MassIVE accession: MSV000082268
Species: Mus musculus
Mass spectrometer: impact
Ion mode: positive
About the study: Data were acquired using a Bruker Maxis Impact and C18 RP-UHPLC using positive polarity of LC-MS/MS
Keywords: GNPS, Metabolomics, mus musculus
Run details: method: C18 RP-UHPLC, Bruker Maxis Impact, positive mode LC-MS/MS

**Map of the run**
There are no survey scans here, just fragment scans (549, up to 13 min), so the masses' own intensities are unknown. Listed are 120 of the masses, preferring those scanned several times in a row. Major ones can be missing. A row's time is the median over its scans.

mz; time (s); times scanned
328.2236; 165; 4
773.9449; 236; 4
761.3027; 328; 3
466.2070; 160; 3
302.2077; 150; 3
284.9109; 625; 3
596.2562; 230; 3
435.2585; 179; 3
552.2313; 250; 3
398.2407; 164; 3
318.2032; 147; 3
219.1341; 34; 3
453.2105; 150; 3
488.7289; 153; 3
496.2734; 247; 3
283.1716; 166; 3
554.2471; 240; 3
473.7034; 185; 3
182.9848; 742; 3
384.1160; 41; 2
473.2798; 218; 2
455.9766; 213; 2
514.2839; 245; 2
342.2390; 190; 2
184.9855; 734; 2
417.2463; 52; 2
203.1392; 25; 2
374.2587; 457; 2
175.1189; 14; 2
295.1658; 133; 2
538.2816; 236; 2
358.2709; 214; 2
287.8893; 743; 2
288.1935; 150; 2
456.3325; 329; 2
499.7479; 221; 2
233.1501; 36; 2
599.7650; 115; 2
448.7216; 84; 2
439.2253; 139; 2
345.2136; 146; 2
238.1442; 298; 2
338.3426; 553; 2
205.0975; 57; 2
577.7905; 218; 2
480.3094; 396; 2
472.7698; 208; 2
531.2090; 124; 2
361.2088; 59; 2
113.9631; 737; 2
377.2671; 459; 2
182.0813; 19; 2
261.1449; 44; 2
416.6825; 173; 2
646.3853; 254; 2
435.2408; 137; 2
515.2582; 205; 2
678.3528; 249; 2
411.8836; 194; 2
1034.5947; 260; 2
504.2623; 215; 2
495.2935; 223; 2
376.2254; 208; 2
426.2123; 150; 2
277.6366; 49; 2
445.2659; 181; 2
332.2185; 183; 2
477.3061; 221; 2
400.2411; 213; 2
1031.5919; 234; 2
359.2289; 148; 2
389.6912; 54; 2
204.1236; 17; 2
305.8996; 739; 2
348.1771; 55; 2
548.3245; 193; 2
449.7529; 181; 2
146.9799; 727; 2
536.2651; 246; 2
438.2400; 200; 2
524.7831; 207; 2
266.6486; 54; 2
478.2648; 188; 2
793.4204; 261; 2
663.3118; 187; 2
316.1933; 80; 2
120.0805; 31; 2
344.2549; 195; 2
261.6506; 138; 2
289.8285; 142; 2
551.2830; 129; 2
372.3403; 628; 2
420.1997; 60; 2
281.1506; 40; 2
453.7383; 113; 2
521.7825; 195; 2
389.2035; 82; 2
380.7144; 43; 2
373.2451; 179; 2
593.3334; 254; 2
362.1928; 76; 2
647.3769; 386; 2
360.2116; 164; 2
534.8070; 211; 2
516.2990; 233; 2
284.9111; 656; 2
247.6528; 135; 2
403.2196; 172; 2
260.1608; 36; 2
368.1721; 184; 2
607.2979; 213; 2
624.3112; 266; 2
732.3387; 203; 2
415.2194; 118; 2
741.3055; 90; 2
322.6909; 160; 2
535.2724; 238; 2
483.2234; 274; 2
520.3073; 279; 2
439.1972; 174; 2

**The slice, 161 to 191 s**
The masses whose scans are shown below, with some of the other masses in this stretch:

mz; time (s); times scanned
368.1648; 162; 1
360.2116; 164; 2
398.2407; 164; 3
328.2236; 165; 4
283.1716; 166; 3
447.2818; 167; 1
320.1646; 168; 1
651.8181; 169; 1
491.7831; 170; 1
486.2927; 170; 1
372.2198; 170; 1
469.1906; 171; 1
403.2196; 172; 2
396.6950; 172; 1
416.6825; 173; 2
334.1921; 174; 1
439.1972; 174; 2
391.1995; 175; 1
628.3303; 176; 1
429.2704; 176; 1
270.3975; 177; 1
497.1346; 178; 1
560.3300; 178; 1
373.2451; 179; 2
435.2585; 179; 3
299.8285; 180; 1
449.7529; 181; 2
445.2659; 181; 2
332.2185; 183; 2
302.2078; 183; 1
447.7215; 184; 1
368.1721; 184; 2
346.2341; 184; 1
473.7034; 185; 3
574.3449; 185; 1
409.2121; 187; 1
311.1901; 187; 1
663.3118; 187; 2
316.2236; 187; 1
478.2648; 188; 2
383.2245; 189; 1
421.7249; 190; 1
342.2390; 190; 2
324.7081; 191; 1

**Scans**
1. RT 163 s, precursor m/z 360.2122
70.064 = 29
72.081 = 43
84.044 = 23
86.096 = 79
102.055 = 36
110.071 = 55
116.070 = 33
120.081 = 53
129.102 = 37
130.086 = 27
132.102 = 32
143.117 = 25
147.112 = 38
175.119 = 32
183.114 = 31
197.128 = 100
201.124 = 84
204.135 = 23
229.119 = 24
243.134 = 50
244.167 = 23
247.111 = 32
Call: Likely formula C16H29N3O6 ([M+H]+, ion C16H30N3O6+).
Ranked candidates for C16H29N3O6 [M+H]+:
- Val-Glu-Leu, CC(C)CC(NC(=O)C(CCC(=O)O)NC(=O)C(N)C(C)C)C(=O)O, p=0.11
- Glu-Leu-Val, CC(C)CC(NC(=O)C(N)CCC(=O)O)C(=O)NC(C(=O)O)C(C)C, p=0.06
- Val-Glu-Ile, CCC(C)C(NC(=O)C(CCC(=O)O)NC(=O)C(N)C(C)C)C(=O)O, p=0.06
- Glu-Val-Leu, CC(C)CC(NC(=O)C(NC(=O)C(N)CCC(=O)O)C(C)C)C(=O)O, p=0.04
- Glu-Ile-Val, CCC(C)C(NC(=O)C(N)CCC(=O)O)C(=O)NC(C(=O)O)C(C)C, p=0.03
- none of these, p=0.70
Peaks:
- 70.064: C4H8N+
- 72.081: C4H10N+
- 84.044: C4H6NO+
- 86.096: C5H12N+
- 102.055: C4H8NO2+
- 110.071: C5H8N3+
- 116.070: C5H10NO2+
- 130.086: C6H12NO2+
- 132.102: C6H14NO2+
- 147.112: C6H15N2O2+
- 197.128: C10H17N2O2+ (loss of C6H13NO4)
- 201.124: C9H17N2O3+ (loss of C7H13NO3)
- 243.134: C11H19N2O4+ (loss of C5H11NO2)

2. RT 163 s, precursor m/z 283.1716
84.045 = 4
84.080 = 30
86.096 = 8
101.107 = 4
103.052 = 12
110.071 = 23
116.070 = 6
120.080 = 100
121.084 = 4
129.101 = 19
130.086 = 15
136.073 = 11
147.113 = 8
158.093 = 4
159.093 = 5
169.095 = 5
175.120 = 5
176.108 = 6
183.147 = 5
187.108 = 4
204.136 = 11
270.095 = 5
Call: No confident match or formula.

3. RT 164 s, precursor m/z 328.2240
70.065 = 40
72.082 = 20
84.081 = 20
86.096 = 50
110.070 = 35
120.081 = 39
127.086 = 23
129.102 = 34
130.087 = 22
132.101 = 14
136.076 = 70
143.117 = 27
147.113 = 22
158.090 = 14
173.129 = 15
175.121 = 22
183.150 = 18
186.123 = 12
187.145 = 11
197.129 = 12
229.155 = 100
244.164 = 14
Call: Likely formula C16H29N3O4 ([M+H]+, ion C16H30N3O4+).
Ranked candidates for C16H29N3O4 [M+H]+:
- Diprotin B, CC(C)CC(NC(=O)C1CCCN1C(=O)C(N)C(C)C)C(=O)O, p=0.15
- CCC(C)C(NC(=O)C1CCCN1C(=O)C(N)C(C)C)C(=O)O, p=0.11
- none of these, p=0.74
Peaks:
- 70.065: C4H8N+
- 84.081: C5H10N+
- 86.096: C5H12N+
- 110.070: C5H8N3+
- 127.086: C6H11N2O+
- 132.101: C6H14NO2+ (loss of C10H16N2O2)
- 136.076: C8H10NO+ (loss of C8H20N2O3)
- 143.117: C7H15N2O+ (loss of C9H15NO3)
- 147.113: C6H15N2O2+ (loss of C10H15NO2)
- 173.129: C8H17N2O2+ (loss of C8H13NO2)
- 183.150: C10H19N2O+ (loss of C6H11NO3)
- 186.123: C8H16N3O2+ (loss of C8H14O2)
- 197.129: C10H17N2O2+ (loss of C6H13NO2)
- 229.155: C11H21N2O3+ (loss of C5H9NO)

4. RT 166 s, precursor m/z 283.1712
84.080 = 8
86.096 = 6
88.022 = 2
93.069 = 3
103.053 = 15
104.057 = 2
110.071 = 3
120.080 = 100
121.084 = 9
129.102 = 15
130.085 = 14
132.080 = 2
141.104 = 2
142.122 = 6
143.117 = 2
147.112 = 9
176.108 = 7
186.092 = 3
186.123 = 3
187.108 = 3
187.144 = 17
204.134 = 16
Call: Not annotated.

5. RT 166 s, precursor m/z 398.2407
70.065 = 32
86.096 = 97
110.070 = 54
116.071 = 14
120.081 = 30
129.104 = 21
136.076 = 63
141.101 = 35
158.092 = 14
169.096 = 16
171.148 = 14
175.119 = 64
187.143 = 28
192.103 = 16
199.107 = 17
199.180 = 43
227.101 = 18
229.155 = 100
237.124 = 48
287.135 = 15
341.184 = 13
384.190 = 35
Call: Ranked ion formulas (unconfirmed): C18H32N5O5+ 0.17. Low-mass fragments fit 158.092 C6H12N3O2+, 136.076 C8H10NO+, 116.071 C5H10NO2+, 86.096 C5H12N+, 70.065 C4H8N+.

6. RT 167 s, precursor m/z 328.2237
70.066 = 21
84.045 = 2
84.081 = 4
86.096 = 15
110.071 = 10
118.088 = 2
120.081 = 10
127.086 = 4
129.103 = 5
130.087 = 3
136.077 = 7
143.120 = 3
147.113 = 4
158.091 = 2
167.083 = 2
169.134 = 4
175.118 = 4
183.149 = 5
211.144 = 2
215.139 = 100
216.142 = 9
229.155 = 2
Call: Likely formula C16H29N3O4 ([M+H]+, ion C16H30N3O4+).
Ranked candidates for C16H29N3O4 [M+H]+:
- Leu-Pro-Val, CC(C)CC(N)C(=O)N1CCCC1C(=O)NC(C(=O)O)C(C)C, p=0.27
- Ile-Pro-Val, CCC(C)C(N)C(=O)N1CCCC1C(=O)NC(C(=O)O)C(C)C, p=0.23
- none of these, p=0.50
Peaks:
- 70.066: C4H8N+
- 86.096: C5H12N+
- 110.071: C5H8N3+
- 127.086: C6H11N2O+
- 169.134: C9H17N2O+ (loss of C7H13NO3)
- 183.149: C10H19N2O+ (loss of C6H11NO3)
- 215.139: C10H19N2O3+ (loss of C6H11NO)

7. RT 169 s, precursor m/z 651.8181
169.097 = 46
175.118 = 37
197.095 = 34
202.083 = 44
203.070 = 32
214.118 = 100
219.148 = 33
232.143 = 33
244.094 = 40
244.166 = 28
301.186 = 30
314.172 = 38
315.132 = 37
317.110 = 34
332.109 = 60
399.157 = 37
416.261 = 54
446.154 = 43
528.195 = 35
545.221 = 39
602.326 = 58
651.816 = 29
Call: Unassigned.

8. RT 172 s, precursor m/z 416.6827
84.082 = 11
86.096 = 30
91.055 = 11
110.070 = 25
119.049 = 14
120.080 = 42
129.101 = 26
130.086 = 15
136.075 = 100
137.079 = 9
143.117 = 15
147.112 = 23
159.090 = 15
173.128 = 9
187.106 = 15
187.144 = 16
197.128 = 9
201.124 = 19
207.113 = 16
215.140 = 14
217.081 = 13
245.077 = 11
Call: Low-mass fragments fit 147.112 C6H15N2O2+, 136.075 C8H10NO+, 130.086 C6H12NO2+, 110.070 C5H8N3+, 91.055 C7H7+, 86.096 C5H12N+.

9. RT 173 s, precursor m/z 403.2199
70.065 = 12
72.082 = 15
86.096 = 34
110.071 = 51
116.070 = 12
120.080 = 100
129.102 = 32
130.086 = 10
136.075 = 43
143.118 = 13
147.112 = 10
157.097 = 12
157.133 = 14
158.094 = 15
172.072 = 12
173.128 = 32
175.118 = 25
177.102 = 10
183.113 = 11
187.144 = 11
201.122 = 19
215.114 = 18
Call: Low-mass fragments fit 157.133 C8H17N2O+, 157.097 C7H13N2O2+, 147.112 C6H15N2O2+, 110.071 C5H8N3+, 86.096 C5H12N+, 70.065 C4H8N+.

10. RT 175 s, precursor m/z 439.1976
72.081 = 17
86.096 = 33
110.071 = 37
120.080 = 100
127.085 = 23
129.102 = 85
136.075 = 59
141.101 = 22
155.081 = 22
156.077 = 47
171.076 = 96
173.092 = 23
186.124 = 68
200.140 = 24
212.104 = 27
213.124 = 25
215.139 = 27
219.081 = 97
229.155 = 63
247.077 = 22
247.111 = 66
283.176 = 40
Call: Tentative composition C23H27N4O5+. This spectrum alone may not be enough to confirm it.
Ranked candidates for C23H26N4O5 [M+H]+:
- CC(N)C(=O)NC(Cc1ccc(O)cc1)C(=O)NC(Cc1c[nH]c2ccccc12)C(=O)O, p=0.24
- none of these, p=0.76
Peaks:
- 72.081: C4H10N+
- 86.096: C5H12N+
- 110.071: C5H8N3+
- 136.075: C8H10NO+
- 141.101: C7H13N2O+
- 155.081: C7H11N2O2+
- 156.077: C6H10N3O2+
- 171.076: C7H11N2O3+
- 173.092: C7H13N2O3+
- 200.140: C9H18N3O2+
- 215.139: C10H19N2O3+
- 219.081: C16H11O+
- 229.155: C11H21N2O3+
- 247.111: C18H15O+ (loss of C5H12N4O4)

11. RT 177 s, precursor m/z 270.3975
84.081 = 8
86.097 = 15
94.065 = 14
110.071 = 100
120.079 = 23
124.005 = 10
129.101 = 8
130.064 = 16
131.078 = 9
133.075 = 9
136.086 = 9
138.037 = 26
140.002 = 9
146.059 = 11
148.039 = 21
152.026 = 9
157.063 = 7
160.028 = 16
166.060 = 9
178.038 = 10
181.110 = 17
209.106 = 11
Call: Not annotated.

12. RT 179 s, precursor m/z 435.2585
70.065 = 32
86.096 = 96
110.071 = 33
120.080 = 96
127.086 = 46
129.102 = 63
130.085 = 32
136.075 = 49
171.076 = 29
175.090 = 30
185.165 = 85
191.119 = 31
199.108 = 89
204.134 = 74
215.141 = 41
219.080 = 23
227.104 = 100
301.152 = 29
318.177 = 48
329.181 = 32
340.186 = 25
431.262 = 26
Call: Low-mass fragments fit 171.076 C7H11N2O3+, 136.075 C8H10NO+, 110.071 C5H8N3+, 86.096 C5H12N+, 70.065 C4H8N+.

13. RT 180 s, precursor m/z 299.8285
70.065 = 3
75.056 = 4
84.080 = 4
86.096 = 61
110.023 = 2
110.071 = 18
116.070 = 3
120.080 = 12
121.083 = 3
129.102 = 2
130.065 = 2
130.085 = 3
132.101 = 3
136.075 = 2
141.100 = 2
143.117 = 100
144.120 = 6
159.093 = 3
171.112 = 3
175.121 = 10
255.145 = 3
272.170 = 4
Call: Low-mass fragments fit 86.096 C5H12N+.

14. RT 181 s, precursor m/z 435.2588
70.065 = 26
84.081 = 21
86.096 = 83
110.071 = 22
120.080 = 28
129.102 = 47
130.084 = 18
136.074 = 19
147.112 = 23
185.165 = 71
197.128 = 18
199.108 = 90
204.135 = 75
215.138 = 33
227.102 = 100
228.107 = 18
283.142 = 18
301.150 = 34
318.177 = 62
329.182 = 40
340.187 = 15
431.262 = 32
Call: Low-mass fragments fit 147.112 C6H15N2O2+, 110.071 C5H8N3+, 86.096 C5H12N+, 84.081 C5H10N+, 70.065 C4H8N+.

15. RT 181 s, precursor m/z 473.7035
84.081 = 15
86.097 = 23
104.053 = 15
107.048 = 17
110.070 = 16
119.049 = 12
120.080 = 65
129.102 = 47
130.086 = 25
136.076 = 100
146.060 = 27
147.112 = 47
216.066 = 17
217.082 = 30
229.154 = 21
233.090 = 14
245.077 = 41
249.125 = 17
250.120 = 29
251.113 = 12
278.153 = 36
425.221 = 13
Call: Low-mass fragments fit 147.112 C6H15N2O2+, 136.076 C8H10NO+, 86.097 C5H12N+, 84.081 C5H10N+.

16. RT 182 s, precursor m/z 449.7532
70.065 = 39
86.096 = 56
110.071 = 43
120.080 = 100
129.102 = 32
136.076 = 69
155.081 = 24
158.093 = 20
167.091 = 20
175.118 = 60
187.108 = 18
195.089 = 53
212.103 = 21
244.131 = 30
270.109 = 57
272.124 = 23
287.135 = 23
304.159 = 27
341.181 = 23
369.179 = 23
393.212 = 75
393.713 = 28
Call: Low-mass fragments fit 167.091 C6H15O5+, 136.076 C8H10NO+, 110.071 C5H8N3+, 86.096 C5H12N+, 70.065 C4H8N+.

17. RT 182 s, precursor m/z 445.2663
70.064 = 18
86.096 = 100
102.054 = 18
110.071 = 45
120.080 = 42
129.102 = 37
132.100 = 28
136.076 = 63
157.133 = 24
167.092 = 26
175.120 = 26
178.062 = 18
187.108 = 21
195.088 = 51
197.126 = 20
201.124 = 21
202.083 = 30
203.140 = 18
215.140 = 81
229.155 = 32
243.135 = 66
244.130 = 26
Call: Likely formula C20H36N4O7 ([M+H]+, ion C20H37N4O7+).
Peaks:
- 70.064: C4H8N+
- 86.096: C5H12N+
- 102.054: C4H8NO2+
- 110.071: C5H8N3+
- 136.076: C8H10NO+
- 157.133: C8H17N2O+
- 178.062: C8H8N3O2+
- 195.088: C8H11N4O2+
- 201.124: C9H17N2O3+
- 229.155: C11H21N2O3+
- 243.135: C11H19N2O4+

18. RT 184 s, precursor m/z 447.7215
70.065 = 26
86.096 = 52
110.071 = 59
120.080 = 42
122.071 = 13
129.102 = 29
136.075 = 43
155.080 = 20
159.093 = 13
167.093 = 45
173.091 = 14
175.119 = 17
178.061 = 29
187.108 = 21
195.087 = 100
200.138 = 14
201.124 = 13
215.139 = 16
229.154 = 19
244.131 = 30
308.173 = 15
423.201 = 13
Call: Low-mass fragments fit 122.071 C6H8N3+, 110.071 C5H8N3+, 86.096 C5H12N+, 70.065 C4H8N+.

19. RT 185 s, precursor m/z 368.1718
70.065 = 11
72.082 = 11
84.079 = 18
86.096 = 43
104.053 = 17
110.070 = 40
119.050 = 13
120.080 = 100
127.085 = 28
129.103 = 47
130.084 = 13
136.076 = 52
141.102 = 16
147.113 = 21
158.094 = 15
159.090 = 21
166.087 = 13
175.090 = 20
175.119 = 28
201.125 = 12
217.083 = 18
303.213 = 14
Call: Low-mass fragments fit 166.087 C9H12NO2+, 147.113 C6H15N2O2+, 136.076 C8H10NO+, 110.070 C5H8N3+, 86.096 C5H12N+, 70.065 C4H8N+.

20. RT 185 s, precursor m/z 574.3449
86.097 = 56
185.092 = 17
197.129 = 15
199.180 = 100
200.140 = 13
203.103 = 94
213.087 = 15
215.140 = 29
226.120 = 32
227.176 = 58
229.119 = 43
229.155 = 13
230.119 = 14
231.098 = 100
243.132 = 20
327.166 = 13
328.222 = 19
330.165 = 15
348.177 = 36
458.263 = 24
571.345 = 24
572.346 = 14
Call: Tentative composition C26H48N5O9+.
Peaks:
- 86.097: C5H12N+
- 185.092: C8H13N2O3+
- 197.129: C10H17N2O2+
- 199.180: C11H23N2O+
- 203.103: C8H15N2O4+
- 213.087: C9H13N2O4+
- 226.120: C12H18O4+•
- 227.176: C12H23N2O2+
- 229.155: C11H21N2O3+
- 231.098: C9H15N2O5+
- 243.132: C9H17N5O3+•
- 328.222: C16H30N3O4+
- 330.165: C14H24N3O6+
- 458.263: C25H36N3O5+

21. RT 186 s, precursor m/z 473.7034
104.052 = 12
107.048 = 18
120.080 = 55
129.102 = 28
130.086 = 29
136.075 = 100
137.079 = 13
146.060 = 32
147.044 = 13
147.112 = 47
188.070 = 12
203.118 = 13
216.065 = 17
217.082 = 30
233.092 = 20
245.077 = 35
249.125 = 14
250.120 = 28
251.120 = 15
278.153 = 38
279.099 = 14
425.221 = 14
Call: Low-mass fragments fit 147.112 C6H15N2O2+.

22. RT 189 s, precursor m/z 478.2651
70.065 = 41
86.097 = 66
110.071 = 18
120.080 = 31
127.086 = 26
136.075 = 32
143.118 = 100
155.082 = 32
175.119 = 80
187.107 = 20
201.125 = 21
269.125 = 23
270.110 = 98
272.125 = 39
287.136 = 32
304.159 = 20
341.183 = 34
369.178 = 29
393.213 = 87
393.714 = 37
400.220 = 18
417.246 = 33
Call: Likely formula C21H37N5O6 ([M+Na]+, ion C21H37N5NaO6+). Another ion of the same compound would help confirm this.
Peaks:
- 70.065: C4H8N+
- 86.097: C5H12N+
- 110.071: C5H8N3+
- 127.086: C6H11N2O+
- 136.075: C8H10NO+
- 143.118: C7H15N2O+
- 155.082: C7H11N2O2+
- 175.119: C6H15N4O2+
- 187.107: C8H15N2O3+
- 201.125: C12H18NaO+
- 270.110: C14H17NNaO3+
- 287.136: C14H20N2NaO3+ (loss of C7H17N3O3)
- 304.159: C9H23N5NaO5+ (loss of C12H14O)
- 393.213: C19H29N4O5+
- 417.246: C20H34N4NaO4+ (loss of CH3NO2)

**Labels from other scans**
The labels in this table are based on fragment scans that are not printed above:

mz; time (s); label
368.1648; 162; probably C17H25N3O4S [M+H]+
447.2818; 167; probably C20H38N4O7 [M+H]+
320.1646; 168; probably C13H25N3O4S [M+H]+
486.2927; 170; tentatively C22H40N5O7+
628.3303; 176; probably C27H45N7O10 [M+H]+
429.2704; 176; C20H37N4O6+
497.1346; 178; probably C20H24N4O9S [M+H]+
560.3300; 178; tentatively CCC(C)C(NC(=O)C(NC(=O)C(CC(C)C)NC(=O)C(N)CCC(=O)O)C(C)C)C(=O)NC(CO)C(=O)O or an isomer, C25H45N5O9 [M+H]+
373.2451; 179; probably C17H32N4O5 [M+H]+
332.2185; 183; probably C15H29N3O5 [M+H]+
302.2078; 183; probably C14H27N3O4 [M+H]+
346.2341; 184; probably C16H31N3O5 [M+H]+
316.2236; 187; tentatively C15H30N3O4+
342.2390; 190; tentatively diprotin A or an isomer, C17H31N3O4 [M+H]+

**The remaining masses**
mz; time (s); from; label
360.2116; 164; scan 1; probably C16H29N3O6 [M+H]+
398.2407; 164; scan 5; unlabelled
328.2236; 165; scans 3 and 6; probably C16H29N3O4 [M+H]+
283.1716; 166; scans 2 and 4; unlabelled
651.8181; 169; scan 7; unlabelled
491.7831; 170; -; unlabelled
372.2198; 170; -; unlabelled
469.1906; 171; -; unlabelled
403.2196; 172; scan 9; unlabelled
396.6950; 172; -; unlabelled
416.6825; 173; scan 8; unlabelled
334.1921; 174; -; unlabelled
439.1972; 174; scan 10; tentatively C23H27N4O5+
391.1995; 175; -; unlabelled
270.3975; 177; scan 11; unlabelled
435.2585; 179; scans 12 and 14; unlabelled
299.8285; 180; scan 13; unlabelled
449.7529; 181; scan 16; unlabelled
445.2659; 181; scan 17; probably C20H36N4O7 [M+H]+
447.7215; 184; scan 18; unlabelled
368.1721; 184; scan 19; unlabelled
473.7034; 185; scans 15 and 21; unlabelled
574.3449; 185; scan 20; tentatively C26H48N5O9+
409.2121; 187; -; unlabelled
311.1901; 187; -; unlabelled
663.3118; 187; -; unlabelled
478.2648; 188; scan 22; probably C21H37N5O6 [M+Na]+
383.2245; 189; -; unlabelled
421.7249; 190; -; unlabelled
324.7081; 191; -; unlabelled